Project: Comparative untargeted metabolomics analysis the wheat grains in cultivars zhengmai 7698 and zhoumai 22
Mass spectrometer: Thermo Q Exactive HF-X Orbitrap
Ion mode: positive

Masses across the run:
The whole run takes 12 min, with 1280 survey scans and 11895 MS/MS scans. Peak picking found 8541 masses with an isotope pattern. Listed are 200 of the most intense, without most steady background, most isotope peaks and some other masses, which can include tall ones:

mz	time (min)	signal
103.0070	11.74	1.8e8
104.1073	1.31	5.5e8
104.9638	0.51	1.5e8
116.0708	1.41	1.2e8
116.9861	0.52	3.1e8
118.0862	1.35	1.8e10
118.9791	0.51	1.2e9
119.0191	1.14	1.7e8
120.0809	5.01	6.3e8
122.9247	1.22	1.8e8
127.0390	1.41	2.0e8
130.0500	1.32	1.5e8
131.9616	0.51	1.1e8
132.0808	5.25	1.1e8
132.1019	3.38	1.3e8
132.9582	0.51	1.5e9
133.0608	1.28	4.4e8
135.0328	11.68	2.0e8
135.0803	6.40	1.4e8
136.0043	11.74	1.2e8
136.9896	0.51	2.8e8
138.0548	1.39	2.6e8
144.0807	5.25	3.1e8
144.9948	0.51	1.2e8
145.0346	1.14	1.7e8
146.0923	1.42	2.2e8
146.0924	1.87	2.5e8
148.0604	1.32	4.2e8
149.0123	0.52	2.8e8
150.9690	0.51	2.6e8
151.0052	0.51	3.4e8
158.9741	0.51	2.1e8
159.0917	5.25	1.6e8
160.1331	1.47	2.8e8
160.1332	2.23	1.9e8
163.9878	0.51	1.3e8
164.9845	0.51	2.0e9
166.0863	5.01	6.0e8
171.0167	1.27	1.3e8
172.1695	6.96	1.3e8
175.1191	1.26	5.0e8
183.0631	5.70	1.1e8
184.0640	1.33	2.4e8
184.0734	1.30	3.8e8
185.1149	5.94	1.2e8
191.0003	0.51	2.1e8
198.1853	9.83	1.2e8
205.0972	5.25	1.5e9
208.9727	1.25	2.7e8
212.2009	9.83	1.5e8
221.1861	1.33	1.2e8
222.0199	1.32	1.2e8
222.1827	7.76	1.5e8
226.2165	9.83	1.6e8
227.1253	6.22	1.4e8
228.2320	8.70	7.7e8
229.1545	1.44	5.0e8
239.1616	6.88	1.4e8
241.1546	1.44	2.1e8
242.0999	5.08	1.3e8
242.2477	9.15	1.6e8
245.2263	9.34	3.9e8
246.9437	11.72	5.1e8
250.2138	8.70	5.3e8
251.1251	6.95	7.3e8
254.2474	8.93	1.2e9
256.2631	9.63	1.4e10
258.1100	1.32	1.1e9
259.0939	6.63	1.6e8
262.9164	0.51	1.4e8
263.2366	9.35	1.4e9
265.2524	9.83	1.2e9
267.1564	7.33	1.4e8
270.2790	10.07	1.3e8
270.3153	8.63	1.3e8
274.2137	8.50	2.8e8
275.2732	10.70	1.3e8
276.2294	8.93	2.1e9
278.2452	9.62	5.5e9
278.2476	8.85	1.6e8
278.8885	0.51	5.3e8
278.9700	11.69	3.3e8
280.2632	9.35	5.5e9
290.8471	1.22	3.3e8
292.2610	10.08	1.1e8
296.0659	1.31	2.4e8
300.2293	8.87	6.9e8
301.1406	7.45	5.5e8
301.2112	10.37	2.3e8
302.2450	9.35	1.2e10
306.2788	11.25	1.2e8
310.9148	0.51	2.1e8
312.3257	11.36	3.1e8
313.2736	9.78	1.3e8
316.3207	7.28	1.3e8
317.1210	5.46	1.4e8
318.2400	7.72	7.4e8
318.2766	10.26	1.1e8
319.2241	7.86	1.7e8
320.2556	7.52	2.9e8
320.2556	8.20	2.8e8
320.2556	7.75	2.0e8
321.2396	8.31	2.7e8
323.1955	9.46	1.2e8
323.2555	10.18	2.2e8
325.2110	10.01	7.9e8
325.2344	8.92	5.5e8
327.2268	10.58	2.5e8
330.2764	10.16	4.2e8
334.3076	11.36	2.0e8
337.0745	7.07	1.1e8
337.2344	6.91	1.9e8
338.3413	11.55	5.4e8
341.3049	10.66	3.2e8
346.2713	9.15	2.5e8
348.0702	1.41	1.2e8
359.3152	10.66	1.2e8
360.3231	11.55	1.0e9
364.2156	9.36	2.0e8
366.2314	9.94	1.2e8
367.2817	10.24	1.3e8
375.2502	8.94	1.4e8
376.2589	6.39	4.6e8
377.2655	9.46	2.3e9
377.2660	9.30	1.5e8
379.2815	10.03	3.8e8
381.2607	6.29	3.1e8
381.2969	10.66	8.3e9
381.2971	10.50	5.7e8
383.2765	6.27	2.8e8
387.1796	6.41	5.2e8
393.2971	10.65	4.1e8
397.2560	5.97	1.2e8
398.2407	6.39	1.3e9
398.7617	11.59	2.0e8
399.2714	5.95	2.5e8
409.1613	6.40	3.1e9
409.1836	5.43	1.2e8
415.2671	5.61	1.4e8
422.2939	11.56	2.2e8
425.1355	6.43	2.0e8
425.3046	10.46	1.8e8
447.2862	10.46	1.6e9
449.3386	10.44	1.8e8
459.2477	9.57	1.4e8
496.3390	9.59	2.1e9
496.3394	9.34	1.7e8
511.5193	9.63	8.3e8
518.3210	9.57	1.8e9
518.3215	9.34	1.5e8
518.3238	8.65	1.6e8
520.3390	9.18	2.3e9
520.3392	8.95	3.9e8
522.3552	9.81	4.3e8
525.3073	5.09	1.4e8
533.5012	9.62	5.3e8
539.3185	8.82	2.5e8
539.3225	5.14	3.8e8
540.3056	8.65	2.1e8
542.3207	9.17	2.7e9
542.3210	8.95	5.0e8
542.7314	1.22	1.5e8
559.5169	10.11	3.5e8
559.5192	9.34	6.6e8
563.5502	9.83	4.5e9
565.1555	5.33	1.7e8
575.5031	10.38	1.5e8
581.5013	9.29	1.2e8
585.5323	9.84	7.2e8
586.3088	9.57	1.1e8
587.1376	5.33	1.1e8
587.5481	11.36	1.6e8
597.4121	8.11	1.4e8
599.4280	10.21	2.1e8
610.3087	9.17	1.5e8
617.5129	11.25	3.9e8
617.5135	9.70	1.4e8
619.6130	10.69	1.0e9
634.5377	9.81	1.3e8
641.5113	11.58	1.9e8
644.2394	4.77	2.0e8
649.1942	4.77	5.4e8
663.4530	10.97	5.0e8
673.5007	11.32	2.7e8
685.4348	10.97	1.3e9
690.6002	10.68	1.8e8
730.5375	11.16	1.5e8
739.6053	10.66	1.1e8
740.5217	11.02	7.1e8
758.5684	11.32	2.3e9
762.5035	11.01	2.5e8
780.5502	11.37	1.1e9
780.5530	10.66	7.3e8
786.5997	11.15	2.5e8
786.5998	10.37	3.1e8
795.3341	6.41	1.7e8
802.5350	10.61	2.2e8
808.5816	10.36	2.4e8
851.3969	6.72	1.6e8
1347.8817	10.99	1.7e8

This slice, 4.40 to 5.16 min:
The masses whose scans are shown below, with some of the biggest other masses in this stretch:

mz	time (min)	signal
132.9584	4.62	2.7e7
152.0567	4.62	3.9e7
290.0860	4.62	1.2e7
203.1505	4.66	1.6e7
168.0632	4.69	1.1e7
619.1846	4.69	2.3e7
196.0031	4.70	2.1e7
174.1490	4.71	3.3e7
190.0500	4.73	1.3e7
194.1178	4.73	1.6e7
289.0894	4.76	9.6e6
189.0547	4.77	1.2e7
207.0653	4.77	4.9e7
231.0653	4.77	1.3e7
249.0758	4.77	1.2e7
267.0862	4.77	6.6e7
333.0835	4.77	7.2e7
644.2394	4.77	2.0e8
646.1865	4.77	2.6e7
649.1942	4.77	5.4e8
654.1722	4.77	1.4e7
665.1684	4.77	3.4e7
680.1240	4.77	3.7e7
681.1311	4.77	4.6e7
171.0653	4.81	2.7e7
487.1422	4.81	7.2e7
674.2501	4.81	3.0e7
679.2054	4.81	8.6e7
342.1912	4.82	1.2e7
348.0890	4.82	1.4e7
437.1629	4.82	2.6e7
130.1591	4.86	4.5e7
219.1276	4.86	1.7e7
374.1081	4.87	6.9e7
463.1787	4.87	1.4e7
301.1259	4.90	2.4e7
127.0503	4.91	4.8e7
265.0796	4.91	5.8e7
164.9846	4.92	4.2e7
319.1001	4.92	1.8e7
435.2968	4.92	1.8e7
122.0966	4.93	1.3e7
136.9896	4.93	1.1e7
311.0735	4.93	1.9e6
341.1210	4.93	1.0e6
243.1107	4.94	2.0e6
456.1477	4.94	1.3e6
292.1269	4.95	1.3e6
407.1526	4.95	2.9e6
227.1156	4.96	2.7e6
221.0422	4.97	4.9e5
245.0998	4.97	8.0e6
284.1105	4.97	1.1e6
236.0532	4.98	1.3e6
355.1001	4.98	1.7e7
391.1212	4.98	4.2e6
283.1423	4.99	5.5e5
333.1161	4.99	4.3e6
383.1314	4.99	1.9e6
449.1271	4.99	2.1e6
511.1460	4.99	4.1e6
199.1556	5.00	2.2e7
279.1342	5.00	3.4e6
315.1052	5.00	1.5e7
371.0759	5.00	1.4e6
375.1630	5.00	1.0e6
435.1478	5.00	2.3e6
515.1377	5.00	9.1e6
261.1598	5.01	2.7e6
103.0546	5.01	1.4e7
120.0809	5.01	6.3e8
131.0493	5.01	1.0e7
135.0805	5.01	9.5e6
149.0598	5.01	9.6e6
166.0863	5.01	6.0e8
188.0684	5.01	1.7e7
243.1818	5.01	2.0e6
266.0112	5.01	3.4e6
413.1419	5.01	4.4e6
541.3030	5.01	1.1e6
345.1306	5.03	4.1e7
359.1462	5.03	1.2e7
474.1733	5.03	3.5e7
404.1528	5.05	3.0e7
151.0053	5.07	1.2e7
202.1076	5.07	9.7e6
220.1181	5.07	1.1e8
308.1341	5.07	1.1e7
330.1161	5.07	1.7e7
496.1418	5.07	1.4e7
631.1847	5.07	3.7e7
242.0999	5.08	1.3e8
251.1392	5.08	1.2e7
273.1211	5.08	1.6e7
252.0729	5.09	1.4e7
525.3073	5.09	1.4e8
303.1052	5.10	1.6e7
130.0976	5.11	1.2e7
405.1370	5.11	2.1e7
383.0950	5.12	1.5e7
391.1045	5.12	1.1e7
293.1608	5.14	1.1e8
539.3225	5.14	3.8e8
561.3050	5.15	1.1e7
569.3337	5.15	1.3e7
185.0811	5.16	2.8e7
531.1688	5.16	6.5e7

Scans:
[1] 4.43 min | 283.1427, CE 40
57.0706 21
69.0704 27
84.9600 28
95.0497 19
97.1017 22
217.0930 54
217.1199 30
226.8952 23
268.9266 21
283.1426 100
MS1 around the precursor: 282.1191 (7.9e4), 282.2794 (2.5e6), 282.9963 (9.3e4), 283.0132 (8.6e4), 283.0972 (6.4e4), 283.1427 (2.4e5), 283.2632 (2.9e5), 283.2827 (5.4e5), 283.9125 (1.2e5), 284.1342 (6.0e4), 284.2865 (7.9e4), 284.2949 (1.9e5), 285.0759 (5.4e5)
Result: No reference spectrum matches. Formula: undetermined. Low-mass fragments fit 97.1017 C7H13+, 95.0497 C6H7O+, 69.0704 C5H9+, 57.0706 C4H9+. The spectrum may be mixed.

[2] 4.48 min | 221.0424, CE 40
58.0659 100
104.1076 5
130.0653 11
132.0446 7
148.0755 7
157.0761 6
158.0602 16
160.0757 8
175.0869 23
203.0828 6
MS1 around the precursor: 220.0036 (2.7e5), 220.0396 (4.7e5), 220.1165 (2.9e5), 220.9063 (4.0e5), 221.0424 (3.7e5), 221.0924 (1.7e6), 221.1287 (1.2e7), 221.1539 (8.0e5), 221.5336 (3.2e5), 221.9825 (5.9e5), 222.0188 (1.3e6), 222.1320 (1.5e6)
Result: Composition C9H10NaO5+; not identified further. This ion alone may not settle the call. The spectrum may be mixed.

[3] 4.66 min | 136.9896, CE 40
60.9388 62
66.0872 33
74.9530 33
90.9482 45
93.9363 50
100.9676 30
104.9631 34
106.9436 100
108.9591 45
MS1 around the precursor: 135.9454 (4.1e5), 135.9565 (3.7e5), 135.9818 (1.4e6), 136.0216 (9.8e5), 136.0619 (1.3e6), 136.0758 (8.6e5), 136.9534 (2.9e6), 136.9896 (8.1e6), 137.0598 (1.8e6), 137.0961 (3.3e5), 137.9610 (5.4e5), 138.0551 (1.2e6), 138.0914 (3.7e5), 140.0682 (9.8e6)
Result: Reads as inorganic or metal-containing ion. Estimated probability 0.80.

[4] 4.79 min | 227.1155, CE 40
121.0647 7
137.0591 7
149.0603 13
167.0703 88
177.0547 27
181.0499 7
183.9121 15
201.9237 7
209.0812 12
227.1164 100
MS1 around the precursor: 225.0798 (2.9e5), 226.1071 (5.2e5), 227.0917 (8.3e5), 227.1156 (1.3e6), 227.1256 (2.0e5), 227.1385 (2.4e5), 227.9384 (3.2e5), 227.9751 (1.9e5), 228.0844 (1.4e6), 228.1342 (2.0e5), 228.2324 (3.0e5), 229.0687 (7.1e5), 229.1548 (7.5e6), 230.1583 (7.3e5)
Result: Reads as inorganic or metal-containing ion. A better scan would help confirm this. Estimated probability 0.78.

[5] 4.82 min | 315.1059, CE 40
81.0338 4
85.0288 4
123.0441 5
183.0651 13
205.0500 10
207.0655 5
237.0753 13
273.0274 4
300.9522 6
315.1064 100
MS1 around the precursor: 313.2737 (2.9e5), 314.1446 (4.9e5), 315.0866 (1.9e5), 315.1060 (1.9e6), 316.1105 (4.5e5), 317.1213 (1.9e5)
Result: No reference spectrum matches. Formula: undetermined. Precursor loses C5H8O4 to 183.0651. Low-mass fragments fit 85.0288 C4H5O2+, 81.0338 C5H5O+.

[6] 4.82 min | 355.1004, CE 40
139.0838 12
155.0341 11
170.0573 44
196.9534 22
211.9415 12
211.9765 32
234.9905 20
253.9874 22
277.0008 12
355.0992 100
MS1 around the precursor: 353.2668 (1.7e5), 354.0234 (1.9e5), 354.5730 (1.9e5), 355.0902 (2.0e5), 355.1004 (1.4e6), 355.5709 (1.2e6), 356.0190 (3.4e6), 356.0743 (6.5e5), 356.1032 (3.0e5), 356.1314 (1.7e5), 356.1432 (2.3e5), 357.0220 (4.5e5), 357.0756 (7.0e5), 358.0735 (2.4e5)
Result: Composition C14H20NaO9+; not identified further. A better scan would help confirm this. Much of the strong signal is not assigned to this ion. The spectrum may be mixed.

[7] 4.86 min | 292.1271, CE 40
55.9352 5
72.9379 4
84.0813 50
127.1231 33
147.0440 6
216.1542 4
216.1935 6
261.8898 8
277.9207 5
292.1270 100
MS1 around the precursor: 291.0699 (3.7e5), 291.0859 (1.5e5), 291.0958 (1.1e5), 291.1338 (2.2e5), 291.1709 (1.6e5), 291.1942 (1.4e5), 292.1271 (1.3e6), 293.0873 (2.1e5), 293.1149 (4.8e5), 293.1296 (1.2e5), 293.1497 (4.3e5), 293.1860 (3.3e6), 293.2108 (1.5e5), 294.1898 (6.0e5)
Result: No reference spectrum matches. Formula: undetermined. Low-mass fragments fit 127.1231 C7H15N2+, 84.0813 C5H10N+.

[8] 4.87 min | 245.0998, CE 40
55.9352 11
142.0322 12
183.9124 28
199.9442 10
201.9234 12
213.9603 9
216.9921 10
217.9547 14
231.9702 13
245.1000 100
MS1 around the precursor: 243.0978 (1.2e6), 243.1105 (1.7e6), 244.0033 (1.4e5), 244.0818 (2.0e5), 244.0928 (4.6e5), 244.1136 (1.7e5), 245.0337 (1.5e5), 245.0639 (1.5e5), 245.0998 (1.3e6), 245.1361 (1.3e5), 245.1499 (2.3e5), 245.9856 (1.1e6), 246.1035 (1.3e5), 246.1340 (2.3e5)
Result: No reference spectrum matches. Formula: undetermined.

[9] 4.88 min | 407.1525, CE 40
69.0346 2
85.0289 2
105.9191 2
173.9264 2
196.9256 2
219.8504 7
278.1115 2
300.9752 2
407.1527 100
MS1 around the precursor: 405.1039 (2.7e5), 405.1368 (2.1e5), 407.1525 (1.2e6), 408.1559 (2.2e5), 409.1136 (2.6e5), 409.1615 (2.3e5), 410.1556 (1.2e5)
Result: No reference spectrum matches. Formula: undetermined. Precursor loses C5H7NO3 to 278.1115. Low-mass fragments fit 85.0289 C4H5O2+.

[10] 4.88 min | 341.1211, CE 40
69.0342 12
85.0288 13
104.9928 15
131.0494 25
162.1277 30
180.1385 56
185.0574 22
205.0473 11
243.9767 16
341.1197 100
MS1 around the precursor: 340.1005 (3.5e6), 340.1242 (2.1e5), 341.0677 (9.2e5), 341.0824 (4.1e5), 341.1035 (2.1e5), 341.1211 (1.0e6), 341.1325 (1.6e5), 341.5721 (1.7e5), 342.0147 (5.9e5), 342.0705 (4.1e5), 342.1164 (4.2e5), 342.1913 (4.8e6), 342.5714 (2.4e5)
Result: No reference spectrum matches. Formula: undetermined. Low-mass fragments fit 162.1277 C11H16N+, 85.0288 C4H5O2+, 69.0342 C4H5O+. The spectrum may be mixed.

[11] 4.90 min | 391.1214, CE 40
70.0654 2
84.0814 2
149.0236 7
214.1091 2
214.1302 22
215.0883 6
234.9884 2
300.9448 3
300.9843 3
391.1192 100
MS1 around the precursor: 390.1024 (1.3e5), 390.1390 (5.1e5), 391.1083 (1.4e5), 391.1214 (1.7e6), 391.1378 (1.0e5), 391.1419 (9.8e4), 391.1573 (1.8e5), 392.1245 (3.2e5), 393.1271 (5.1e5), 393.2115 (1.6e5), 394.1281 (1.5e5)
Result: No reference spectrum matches. Formula: undetermined. Low-mass fragments fit 84.0814 C5H10N+, 70.0654 C4H8N+.

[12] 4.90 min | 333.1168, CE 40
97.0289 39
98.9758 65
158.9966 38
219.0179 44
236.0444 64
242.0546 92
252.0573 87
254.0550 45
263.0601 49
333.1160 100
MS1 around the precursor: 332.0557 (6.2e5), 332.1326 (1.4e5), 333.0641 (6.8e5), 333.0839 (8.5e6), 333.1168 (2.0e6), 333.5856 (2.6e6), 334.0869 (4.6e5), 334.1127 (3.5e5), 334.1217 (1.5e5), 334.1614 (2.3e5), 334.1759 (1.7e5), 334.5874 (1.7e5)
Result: Composition C12H22NaO9+; not identified further. A better scan would help confirm this. The spectrum may be mixed.

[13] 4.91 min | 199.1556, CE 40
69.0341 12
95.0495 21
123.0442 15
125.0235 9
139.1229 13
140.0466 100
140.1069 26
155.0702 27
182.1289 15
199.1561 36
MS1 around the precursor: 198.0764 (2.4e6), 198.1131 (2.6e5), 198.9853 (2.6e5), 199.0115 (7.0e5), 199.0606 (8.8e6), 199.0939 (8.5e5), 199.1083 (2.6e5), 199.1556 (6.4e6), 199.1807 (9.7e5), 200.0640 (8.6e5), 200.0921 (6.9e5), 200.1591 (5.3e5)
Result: Ion C9H19N4O+, likely [M+H]+ of C9H18N4O; structure open. Much of the strong signal is not assigned to this ion. The spectrum may be mixed.

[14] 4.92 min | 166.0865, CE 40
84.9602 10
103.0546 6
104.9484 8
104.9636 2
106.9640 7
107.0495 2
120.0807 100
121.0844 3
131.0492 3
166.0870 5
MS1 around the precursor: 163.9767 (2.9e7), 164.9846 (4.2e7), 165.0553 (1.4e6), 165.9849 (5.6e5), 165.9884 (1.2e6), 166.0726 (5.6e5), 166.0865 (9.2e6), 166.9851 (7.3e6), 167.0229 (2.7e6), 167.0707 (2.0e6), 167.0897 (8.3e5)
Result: Likely Phenylalanine, NC(Cc1ccccc1)C(=O)O (C9H11NO2, [M+H]+). Estimated probability 0.80.
Structure candidates for C9H11NO2 [M+H]+, most likely first: Phenylalanine, NC(Cc1ccccc1)C(=O)O: 0.80; other: 0.20
Peak assignments: 166.0870 = C9H12NO2+ precursor; 120.0807 = C8H10N+ phenylalanine immonium; 103.0546 = C8H7+

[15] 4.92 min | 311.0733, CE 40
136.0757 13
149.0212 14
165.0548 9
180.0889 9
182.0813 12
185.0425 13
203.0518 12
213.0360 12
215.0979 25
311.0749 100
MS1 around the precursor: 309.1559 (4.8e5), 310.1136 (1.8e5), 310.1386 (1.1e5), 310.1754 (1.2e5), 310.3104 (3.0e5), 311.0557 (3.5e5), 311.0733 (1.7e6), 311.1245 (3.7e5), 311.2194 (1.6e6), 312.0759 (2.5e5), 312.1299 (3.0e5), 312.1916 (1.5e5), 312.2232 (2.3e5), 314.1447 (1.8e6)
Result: Tentative composition C12H16NaO8+. The spectrum may be mixed.

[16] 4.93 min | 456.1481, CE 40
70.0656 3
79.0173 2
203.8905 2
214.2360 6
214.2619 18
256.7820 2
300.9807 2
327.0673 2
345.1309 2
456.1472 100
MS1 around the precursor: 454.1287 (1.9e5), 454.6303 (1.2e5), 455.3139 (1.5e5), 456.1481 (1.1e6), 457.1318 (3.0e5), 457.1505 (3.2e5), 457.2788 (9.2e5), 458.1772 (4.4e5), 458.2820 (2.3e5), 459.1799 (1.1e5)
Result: Tentative composition C18H27NNaO11+. This ion alone may not settle the call.

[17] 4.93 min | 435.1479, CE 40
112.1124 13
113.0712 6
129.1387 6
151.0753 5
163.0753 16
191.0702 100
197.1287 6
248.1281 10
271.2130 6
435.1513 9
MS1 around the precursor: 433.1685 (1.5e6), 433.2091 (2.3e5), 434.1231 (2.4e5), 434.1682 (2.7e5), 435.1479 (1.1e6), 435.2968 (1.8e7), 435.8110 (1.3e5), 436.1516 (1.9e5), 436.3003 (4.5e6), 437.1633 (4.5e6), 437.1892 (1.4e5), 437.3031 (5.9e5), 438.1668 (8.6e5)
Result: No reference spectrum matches. Formula: undetermined. Low-mass fragments fit 129.1387 C7H17N2+, 113.0712 C5H9N2O+, 112.1124 C7H14N+. The spectrum may be mixed.

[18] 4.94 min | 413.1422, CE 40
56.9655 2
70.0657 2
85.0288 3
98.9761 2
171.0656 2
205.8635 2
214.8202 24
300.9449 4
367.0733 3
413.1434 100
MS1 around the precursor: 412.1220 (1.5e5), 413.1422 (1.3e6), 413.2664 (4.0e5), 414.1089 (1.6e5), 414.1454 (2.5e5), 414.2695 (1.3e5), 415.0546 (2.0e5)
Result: Tentative composition C15H21N6O8+. A better scan would help confirm this.

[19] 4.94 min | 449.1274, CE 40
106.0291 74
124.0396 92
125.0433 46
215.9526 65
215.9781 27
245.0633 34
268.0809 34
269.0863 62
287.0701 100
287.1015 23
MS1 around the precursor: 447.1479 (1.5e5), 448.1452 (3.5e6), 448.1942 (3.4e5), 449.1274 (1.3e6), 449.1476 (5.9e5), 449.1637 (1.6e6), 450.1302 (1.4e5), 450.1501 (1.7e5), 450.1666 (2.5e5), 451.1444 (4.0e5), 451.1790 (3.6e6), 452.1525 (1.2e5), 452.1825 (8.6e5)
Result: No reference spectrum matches. Formula candidates: C17H22N4NaO9+ 0.09. Low-mass fragments fit 124.0396 C6H6NO2+. The spectrum may be mixed.

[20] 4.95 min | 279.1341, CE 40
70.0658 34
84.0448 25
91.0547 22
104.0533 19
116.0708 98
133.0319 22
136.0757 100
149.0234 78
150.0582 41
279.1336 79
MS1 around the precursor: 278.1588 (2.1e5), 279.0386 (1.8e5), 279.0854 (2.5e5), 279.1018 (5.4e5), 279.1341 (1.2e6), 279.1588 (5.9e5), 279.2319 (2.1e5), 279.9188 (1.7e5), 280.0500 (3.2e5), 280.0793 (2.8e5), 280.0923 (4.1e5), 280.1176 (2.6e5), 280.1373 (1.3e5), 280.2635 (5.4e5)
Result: [M+H]+ of C14H18N2O4; probably tyrosyl-proline, NC(Cc1ccc(O)cc1)C(=O)N1CCCC1C(=O)O or a near isomer. Estimated probability 0.72. The spectrum may be mixed.
Peak assignments: 279.1336 = C14H19N2O4+ precursor; 149.0234 = C8H5O3+; 136.0757 = C8H10NO+; 116.0708 = C5H10NO2+; 91.0547 = C7H7+; 84.0448 = C4H6NO+; 70.0658 = C4H8N+

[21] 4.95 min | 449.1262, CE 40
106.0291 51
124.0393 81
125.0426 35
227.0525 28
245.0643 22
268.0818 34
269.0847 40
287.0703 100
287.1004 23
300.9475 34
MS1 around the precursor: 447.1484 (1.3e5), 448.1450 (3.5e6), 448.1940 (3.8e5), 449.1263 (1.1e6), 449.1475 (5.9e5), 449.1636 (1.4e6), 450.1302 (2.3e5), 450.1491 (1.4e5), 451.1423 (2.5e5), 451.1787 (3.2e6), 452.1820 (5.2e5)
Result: Tentative composition C16H26NaO13+. This ion alone may not settle the call. The spectrum may be mixed.

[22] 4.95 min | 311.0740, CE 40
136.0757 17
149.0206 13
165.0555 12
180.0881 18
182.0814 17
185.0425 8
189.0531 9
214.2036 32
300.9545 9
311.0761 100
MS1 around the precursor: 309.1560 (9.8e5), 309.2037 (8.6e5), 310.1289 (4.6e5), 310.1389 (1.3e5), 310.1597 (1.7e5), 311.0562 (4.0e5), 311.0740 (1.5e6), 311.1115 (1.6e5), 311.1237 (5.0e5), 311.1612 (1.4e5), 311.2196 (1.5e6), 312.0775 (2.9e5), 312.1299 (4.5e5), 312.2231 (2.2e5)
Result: Tentative composition C12H16NaO8+. The spectrum may be mixed.

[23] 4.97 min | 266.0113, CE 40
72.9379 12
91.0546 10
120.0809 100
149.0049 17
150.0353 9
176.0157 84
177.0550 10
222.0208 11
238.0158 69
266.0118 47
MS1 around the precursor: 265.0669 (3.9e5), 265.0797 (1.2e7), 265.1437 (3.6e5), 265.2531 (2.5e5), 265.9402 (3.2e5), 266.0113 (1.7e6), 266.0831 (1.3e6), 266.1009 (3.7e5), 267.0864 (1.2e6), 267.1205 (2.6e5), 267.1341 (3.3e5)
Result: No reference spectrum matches. Formula: undetermined. Low-mass fragments fit 91.0546 C7H7+. The spectrum may be mixed.

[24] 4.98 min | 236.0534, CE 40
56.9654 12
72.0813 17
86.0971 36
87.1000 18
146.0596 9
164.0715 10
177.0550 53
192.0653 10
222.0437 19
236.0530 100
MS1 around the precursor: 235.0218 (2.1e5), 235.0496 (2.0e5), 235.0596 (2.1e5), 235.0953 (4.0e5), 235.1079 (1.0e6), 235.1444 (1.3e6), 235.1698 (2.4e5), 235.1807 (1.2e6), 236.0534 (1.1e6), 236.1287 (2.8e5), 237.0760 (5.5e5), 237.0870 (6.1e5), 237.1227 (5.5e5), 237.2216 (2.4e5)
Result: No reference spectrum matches. Formula: undetermined.

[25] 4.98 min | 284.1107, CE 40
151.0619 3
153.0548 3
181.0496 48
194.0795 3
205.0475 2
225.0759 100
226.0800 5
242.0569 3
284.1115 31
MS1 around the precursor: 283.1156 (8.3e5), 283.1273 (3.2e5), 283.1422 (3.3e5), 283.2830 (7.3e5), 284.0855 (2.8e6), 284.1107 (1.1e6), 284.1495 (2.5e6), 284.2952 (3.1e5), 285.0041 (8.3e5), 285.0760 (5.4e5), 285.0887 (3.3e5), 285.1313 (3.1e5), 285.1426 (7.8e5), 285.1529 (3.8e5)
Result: Ion C11H19NNaO6+, likely [M+Na]+ of C11H19NO6; structure open. Estimated probability 0.86. Likely class: Carboxylic acids and derivatives. This ion alone may not settle the call. The spectrum may be mixed.
Peak assignments: 284.1115 = C11H19NNaO6+ precursor; 225.0759 = C11H13O5+; 181.0496 = C9H9O4+

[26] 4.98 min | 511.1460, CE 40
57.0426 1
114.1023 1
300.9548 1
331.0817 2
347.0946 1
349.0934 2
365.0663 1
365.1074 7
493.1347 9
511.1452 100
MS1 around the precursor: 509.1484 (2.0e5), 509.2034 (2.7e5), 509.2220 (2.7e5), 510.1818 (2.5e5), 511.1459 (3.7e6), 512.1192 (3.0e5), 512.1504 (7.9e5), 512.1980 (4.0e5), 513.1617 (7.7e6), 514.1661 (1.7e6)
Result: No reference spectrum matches. Formula: undetermined. Precursor loses C6H10O5 to 349.0934. Low-mass fragments fit 114.1023 C5H12N3+.

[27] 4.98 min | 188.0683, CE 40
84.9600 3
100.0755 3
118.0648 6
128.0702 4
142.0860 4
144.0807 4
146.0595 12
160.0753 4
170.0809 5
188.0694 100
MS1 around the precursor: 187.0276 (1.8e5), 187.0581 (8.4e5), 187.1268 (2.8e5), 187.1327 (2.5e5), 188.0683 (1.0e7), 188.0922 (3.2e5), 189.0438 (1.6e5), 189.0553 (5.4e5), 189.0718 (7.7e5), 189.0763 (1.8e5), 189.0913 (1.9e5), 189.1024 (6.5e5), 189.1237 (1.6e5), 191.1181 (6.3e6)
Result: Elutes with scan 14, and the two masses fit one molecule, C9H11NO2, as [M+H]+ there and [M+Na]+ here. Likely Phenylalanine, NC(Cc1ccccc1)C(=O)O (C9H11NO2, [M+Na]+). This ion alone may not settle the call. Estimated probability 0.78.
Peak assignments: 188.0694 = C9H11NNaO2+ precursor; 146.0595 = C9H8NO+; 128.0702 = C6H10NO2+; 118.0648 = C8H8N+; 100.0755 = C5H10NO+

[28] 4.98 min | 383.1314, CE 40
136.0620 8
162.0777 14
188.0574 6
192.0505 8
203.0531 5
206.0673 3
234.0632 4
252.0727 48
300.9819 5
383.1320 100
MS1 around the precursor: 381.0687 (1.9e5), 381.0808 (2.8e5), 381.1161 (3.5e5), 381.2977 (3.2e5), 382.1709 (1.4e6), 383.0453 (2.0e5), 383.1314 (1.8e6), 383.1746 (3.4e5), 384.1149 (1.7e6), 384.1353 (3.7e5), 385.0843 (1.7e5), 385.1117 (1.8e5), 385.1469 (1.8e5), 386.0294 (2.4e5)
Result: Tentative composition C14H19N6O7+. Estimated probability 0.58.
Peak assignments: 383.1320 = C14H19N6O7+ precursor; 252.0727 = C9H10N5O4+; 234.0632 = C9H8N5O3+; 192.0505 = C6H10NO6+; 188.0574 = C8H6N5O+; 162.0777 = C7H8N5+; 136.0620 = C5H6N5+

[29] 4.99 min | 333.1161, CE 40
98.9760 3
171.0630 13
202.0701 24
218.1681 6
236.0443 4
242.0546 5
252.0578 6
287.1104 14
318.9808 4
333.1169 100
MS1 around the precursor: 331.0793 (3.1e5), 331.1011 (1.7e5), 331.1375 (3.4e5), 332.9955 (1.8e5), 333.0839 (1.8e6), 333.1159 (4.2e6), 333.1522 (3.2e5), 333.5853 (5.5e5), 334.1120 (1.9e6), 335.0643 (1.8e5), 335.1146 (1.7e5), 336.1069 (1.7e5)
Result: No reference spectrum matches. Formula: undetermined. Precursor loses CH2O2 to 287.1104, C6H10O5 to 171.0630.

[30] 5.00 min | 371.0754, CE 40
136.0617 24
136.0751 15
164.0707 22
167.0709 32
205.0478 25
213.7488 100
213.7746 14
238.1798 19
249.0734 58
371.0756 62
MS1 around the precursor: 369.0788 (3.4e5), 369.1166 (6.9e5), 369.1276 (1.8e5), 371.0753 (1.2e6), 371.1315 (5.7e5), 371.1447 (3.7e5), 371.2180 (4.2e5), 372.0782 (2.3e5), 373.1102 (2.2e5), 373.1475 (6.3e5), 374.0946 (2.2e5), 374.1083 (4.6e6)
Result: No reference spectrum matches. Formula: undetermined. The spectrum may be mixed.

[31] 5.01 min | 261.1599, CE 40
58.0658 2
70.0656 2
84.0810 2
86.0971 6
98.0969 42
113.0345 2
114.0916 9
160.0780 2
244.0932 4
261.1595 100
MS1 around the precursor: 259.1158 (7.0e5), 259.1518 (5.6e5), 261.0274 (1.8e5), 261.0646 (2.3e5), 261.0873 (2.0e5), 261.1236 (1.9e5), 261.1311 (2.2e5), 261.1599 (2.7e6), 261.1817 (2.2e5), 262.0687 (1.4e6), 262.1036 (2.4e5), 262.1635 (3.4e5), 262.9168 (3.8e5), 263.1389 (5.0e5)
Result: Tentative composition C15H21N2O2+. A better scan would help confirm this. Estimated probability 0.87.
Peak assignments: 261.1595 = C15H21N2O2+ precursor; 114.0916 = C6H12NO+; 113.0345 = C4H5N2O2+; 98.0969 = C6H12N+; 86.0971 = C5H12N+; 84.0810 = C5H10N+; 70.0656 = C4H8N+; 58.0658 = C3H8N+

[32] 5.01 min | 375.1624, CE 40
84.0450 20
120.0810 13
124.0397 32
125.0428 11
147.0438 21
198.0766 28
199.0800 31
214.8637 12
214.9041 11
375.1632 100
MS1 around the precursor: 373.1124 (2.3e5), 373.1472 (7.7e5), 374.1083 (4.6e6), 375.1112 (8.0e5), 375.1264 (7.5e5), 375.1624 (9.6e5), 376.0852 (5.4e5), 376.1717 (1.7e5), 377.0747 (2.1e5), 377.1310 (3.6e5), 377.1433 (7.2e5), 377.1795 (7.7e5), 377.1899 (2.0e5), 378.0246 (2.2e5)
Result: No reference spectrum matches. Formula: undetermined. Low-mass fragments fit 124.0397 C6H6NO2+, 120.0810 C8H10N+, 84.0450 C4H6NO+. The spectrum may be mixed.

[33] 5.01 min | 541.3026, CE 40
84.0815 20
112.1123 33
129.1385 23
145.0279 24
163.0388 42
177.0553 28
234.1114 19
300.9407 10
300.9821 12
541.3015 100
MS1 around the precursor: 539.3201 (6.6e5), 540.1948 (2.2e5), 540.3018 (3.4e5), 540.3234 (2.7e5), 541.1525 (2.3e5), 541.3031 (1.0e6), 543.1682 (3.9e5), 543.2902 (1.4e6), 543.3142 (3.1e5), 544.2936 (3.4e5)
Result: [M+H]+ of C29H40N4O6; a weak lead is COc1cc(C=CC(=O)N(CCCNCCCCNCCCN)C(=O)C=Cc2ccc(O)c(O)c2)ccc1O or something close to it. Estimated probability 0.52.
Structure candidates for C29H40N4O6 [M+H]+, most likely first: COc1cc(C=CC(=O)N(CCCNCCCCNCCCN)C(=O)C=Cc2ccc(O)c(O)c2)ccc1O: 0.35; COc1cc(C=CC(=O)NCCCNCCCCNCCCNC(=O)C=Cc2ccc(O)c(O)c2)ccc1O (in silico): 0.04; other: 0.61
Peak assignments: 541.3015 = C29H41N4O6+ precursor; 177.0553 = C10H9O3+; 163.0388 = C9H7O3+; 145.0279 = C9H5O2+; 129.1385 = C7H17N2+; 112.1123 = C7H14N+; 84.0815 = C5H10N+

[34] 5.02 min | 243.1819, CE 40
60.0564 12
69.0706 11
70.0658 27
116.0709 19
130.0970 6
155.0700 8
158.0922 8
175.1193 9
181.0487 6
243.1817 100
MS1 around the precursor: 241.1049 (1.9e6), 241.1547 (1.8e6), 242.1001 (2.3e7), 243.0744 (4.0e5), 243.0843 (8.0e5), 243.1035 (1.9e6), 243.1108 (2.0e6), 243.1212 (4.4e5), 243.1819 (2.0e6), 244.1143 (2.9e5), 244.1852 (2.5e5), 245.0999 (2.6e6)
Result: Tentatively CC(C)=CCN=C(N)NCCCC(N)C(=O)O (C11H22N4O2, [M+H]+). Estimated probability 0.56. The spectrum may be mixed.
Structure candidates for C11H22N4O2 [M+H]+, most likely first: CC(C)=CCN=C(N)NCCCC(N)C(=O)O: 0.56; other: 0.44
Peak assignments: 243.1817 = C11H23N4O2+ precursor; 175.1193 = C6H15N4O2+; 158.0922 = C6H12N3O2+; 155.0700 = C6H9N3O2+•; 130.0970 = C5H12N3O+; 116.0709 = C5H10NO2+; 70.0658 = C4H8N+; 69.0706 = C5H9+

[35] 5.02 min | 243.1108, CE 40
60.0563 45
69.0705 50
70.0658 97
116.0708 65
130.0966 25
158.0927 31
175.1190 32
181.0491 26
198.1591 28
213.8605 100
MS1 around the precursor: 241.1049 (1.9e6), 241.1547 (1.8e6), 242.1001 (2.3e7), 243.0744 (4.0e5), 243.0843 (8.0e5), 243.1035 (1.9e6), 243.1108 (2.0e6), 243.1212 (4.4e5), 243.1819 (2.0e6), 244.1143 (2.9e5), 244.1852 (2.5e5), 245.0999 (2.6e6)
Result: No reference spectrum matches. Formula: undetermined. Low-mass fragments fit 158.0927 C6H12N3O2+, 116.0708 C5H10NO2+, 70.0658 C4H8N+, 69.0705 C5H9+. The spectrum may be mixed.

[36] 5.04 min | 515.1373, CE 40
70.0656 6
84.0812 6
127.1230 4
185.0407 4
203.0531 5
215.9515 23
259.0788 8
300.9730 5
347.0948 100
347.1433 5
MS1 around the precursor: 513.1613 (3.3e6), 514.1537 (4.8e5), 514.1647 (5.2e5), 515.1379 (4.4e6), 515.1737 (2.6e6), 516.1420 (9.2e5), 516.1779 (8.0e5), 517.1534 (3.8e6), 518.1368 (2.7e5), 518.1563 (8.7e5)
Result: Ion C20H28NaO14+, likely [M+Na]+ of C20H28O14; structure open. Estimated probability 0.81.
Structure candidates for C20H28O14 [M+Na]+, most likely first: COc1cc(C(=O)O)ccc1OC1OC(COC2OC(CO)C(O)C(O)C2O)C(O)C(O)C1O (in silico): 0.10; other: 0.90
Peak assignments: 347.0948 = C12H20NaO10+; 259.0788 = C9H16NaO7+; 203.0531 = C6H12NaO6+

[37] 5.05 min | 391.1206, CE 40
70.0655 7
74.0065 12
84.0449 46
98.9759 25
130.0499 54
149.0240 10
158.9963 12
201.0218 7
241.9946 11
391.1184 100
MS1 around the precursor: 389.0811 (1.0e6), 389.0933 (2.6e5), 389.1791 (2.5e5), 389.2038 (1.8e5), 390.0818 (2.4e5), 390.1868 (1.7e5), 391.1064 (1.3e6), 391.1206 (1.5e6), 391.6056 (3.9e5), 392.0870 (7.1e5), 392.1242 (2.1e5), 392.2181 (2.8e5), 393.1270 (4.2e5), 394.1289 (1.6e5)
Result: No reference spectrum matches. Formula candidates: C20H21ClFN2O3+ 0.14. Low-mass fragments fit 130.0499 C5H8NO3+, 84.0449 C4H6NO+, 70.0655 C4H8N+. The spectrum may be mixed.

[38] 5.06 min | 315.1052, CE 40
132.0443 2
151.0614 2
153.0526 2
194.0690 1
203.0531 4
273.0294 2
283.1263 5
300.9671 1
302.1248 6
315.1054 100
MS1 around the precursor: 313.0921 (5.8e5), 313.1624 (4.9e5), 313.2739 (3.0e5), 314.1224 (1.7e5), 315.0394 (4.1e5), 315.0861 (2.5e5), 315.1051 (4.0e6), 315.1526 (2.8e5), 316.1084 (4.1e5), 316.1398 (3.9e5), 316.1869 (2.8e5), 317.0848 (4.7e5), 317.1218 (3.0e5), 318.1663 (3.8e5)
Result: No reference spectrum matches. Formula: undetermined. Precursor loses C6H10O5 to 153.0526.

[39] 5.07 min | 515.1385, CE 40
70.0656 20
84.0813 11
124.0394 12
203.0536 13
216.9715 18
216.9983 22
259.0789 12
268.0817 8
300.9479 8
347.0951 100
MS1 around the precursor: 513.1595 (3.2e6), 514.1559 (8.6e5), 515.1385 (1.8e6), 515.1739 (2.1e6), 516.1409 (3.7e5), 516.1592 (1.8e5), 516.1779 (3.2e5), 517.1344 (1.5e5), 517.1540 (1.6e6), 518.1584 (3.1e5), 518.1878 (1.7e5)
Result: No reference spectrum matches. Formula: undetermined. Low-mass fragments fit 84.0813 C5H10N+, 70.0656 C4H8N+. The spectrum may be mixed.

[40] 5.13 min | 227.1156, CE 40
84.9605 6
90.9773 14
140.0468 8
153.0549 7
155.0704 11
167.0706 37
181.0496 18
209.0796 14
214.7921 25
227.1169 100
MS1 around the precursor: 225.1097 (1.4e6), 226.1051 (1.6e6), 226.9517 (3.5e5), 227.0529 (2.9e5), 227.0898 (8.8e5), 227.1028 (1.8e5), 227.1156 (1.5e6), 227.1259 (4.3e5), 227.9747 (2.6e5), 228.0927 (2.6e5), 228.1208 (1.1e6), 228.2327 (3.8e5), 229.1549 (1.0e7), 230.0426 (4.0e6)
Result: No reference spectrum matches. Formula: undetermined. Low-mass fragments fit 153.0549 C8H9O3+. The spectrum may be mixed.

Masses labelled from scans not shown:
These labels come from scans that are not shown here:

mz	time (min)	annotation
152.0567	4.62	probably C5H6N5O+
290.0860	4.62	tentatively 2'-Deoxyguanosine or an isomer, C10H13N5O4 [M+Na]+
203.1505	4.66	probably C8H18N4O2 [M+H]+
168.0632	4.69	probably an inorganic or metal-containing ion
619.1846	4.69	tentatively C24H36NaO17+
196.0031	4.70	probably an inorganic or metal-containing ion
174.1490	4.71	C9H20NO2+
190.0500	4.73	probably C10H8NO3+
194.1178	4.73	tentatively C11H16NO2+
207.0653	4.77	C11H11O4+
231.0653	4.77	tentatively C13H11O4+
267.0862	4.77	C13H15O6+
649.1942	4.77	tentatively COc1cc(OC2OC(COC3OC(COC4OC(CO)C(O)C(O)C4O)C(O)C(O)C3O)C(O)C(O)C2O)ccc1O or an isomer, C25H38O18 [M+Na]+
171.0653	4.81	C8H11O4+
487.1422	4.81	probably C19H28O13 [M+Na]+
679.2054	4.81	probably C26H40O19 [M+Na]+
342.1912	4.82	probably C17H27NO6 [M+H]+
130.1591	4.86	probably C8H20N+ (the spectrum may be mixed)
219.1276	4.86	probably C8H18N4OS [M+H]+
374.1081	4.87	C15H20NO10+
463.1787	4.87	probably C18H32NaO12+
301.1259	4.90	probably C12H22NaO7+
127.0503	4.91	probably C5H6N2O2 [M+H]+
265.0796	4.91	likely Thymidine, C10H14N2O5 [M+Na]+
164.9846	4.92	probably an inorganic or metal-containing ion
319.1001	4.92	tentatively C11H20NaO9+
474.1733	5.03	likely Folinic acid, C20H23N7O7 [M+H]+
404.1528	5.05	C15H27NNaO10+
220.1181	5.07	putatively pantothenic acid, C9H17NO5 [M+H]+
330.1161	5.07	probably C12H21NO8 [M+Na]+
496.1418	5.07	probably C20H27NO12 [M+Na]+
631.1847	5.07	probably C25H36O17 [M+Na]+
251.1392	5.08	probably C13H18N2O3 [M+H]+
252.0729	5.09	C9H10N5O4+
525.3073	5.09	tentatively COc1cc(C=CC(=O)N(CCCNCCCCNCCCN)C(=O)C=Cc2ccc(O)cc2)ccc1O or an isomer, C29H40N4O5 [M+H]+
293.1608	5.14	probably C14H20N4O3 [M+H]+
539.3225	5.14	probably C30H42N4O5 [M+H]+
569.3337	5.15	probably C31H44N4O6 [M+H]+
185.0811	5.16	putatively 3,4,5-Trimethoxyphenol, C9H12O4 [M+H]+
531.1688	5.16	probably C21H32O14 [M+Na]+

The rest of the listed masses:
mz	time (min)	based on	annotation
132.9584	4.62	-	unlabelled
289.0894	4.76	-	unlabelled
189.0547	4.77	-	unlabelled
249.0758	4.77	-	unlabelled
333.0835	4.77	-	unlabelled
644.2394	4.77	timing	probably [M+NH4]+ of the molecule that gives 649.1942 (C25H38O18)
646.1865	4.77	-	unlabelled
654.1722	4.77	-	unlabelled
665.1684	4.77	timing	probably [M+K]+ of the molecule that gives 649.1942 (C25H38O18)
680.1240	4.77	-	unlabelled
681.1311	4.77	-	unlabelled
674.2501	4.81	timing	probably [M+NH4]+ of the molecule that gives 679.2054 (C26H40O19)
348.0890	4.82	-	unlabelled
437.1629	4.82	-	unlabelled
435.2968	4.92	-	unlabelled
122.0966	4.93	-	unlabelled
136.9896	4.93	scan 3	probably an inorganic or metal-containing ion
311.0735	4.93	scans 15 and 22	tentatively C12H16NaO8+ (the spectrum may be mixed)
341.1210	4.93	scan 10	unlabelled
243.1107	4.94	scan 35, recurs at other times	unlabelled (perhaps background, or a peak's tail)
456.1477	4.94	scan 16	tentatively C18H27NNaO11+
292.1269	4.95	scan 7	unlabelled
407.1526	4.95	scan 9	unlabelled
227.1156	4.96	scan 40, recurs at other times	unlabelled (perhaps background, or a peak's tail)
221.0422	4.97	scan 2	probably C9H10NaO5+ (the spectrum may be mixed)
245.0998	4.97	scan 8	unlabelled
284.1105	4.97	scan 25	probably C11H19NO6 [M+Na]+ (the spectrum may be mixed)
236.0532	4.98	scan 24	unlabelled
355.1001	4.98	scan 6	probably C14H20NaO9+ (the spectrum may be mixed)
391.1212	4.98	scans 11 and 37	unlabelled
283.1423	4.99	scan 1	unlabelled
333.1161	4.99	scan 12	probably C12H22NaO9+ (the spectrum may be mixed)
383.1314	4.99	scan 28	tentatively C14H19N6O7+
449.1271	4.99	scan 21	tentatively C16H26NaO13+ (the spectrum may be mixed)
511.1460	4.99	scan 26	unlabelled
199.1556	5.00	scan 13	probably C9H18N4O [M+H]+ (the spectrum may be mixed)
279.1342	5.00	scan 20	likely tyrosyl-proline or an isomer, C14H18N2O4 [M+H]+ (the spectrum may be mixed)
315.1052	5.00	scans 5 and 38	unlabelled
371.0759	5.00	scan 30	unlabelled
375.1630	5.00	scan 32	unlabelled
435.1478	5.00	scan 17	unlabelled
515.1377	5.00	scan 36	probably C20H28O14 [M+Na]+
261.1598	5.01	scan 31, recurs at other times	tentatively C15H21N2O2+ (perhaps background, or a peak's tail)
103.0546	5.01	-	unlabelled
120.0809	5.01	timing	probably an in-source fragment of the molecule that gives 166.0863 (likely Phenylalanine)
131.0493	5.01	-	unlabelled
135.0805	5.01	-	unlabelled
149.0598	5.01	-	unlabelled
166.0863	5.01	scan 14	likely Phenylalanine, C9H11NO2 [M+H]+
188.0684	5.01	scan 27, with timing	probably [M+Na]+ of the molecule that gives 166.0863 (likely Phenylalanine)
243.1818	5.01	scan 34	tentatively CC(C)=CCN=C(N)NCCCC(N)C(=O)O, C11H22N4O2 [M+H]+ (the spectrum may be mixed)
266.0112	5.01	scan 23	unlabelled
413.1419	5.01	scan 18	tentatively C15H21N6O8+
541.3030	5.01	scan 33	tentatively COc1cc(C=CC(=O)N(CCCNCCCCNCCCN)C(=O)C=Cc2ccc(O)c(O)c2)ccc1O or an isomer, C29H40N4O6 [M+H]+
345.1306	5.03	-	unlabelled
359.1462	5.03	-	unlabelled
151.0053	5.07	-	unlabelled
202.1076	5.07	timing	probably [M+H-H2O]+ of the molecule that gives 220.1181 (putatively pantothenic acid)
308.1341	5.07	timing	probably [M+H]+ of the molecule that gives 330.1161 (C12H21NO8)
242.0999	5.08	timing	probably [M+Na]+ of the molecule that gives 220.1181 (putatively pantothenic acid)
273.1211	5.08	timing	probably [M+Na]+ of the molecule that gives 251.1392 (C13H18N2O3)
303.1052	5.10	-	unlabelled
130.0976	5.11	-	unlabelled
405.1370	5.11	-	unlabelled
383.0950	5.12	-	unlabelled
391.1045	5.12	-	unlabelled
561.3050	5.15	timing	probably [M+Na]+ of the molecule that gives 539.3225 (C30H42N4O5)

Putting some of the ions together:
- At 4.77 min, 3 masses probably come from one molecule, tentatively COc1cc(OC2OC(COC3OC(COC4OC(CO)C(O)C(O)C4O)C(O)C(O)C3O)C(O)C(O)C2O)ccc1O or an isomer (C25H38O18): 649.1942 [M+Na]+, 644.2394 [M+NH4]+ and 665.1684 [M+K]+.
- At 4.81 min, 2 masses probably come from one molecule, C26H40O19: 679.2054 [M+Na]+ and 674.2501 [M+NH4]+.
- At 5.01 min, 3 masses probably come from one molecule, likely Phenylalanine (C9H11NO2): 166.0863 [M+H]+, 188.0684 [M+Na]+ and 120.0809 fragment.
- At 5.07 min, 3 masses probably come from one molecule, putatively pantothenic acid (C9H17NO5): 220.1181 [M+H]+, 242.0999 [M+Na]+ and 202.1076 [M+H-H2O]+.
- At 5.07 min, 2 masses probably come from one molecule, C12H21NO8: 330.1161 [M+Na]+ and 308.1341 [M+H]+.
- At 5.08 min, 2 masses probably come from one molecule, C13H18N2O3: 251.1392 [M+H]+ and 273.1211 [M+Na]+.
- At 5.14 min, 2 masses probably come from one molecule, C30H42N4O5: 539.3225 [M+H]+ and 561.3050 [M+Na]+.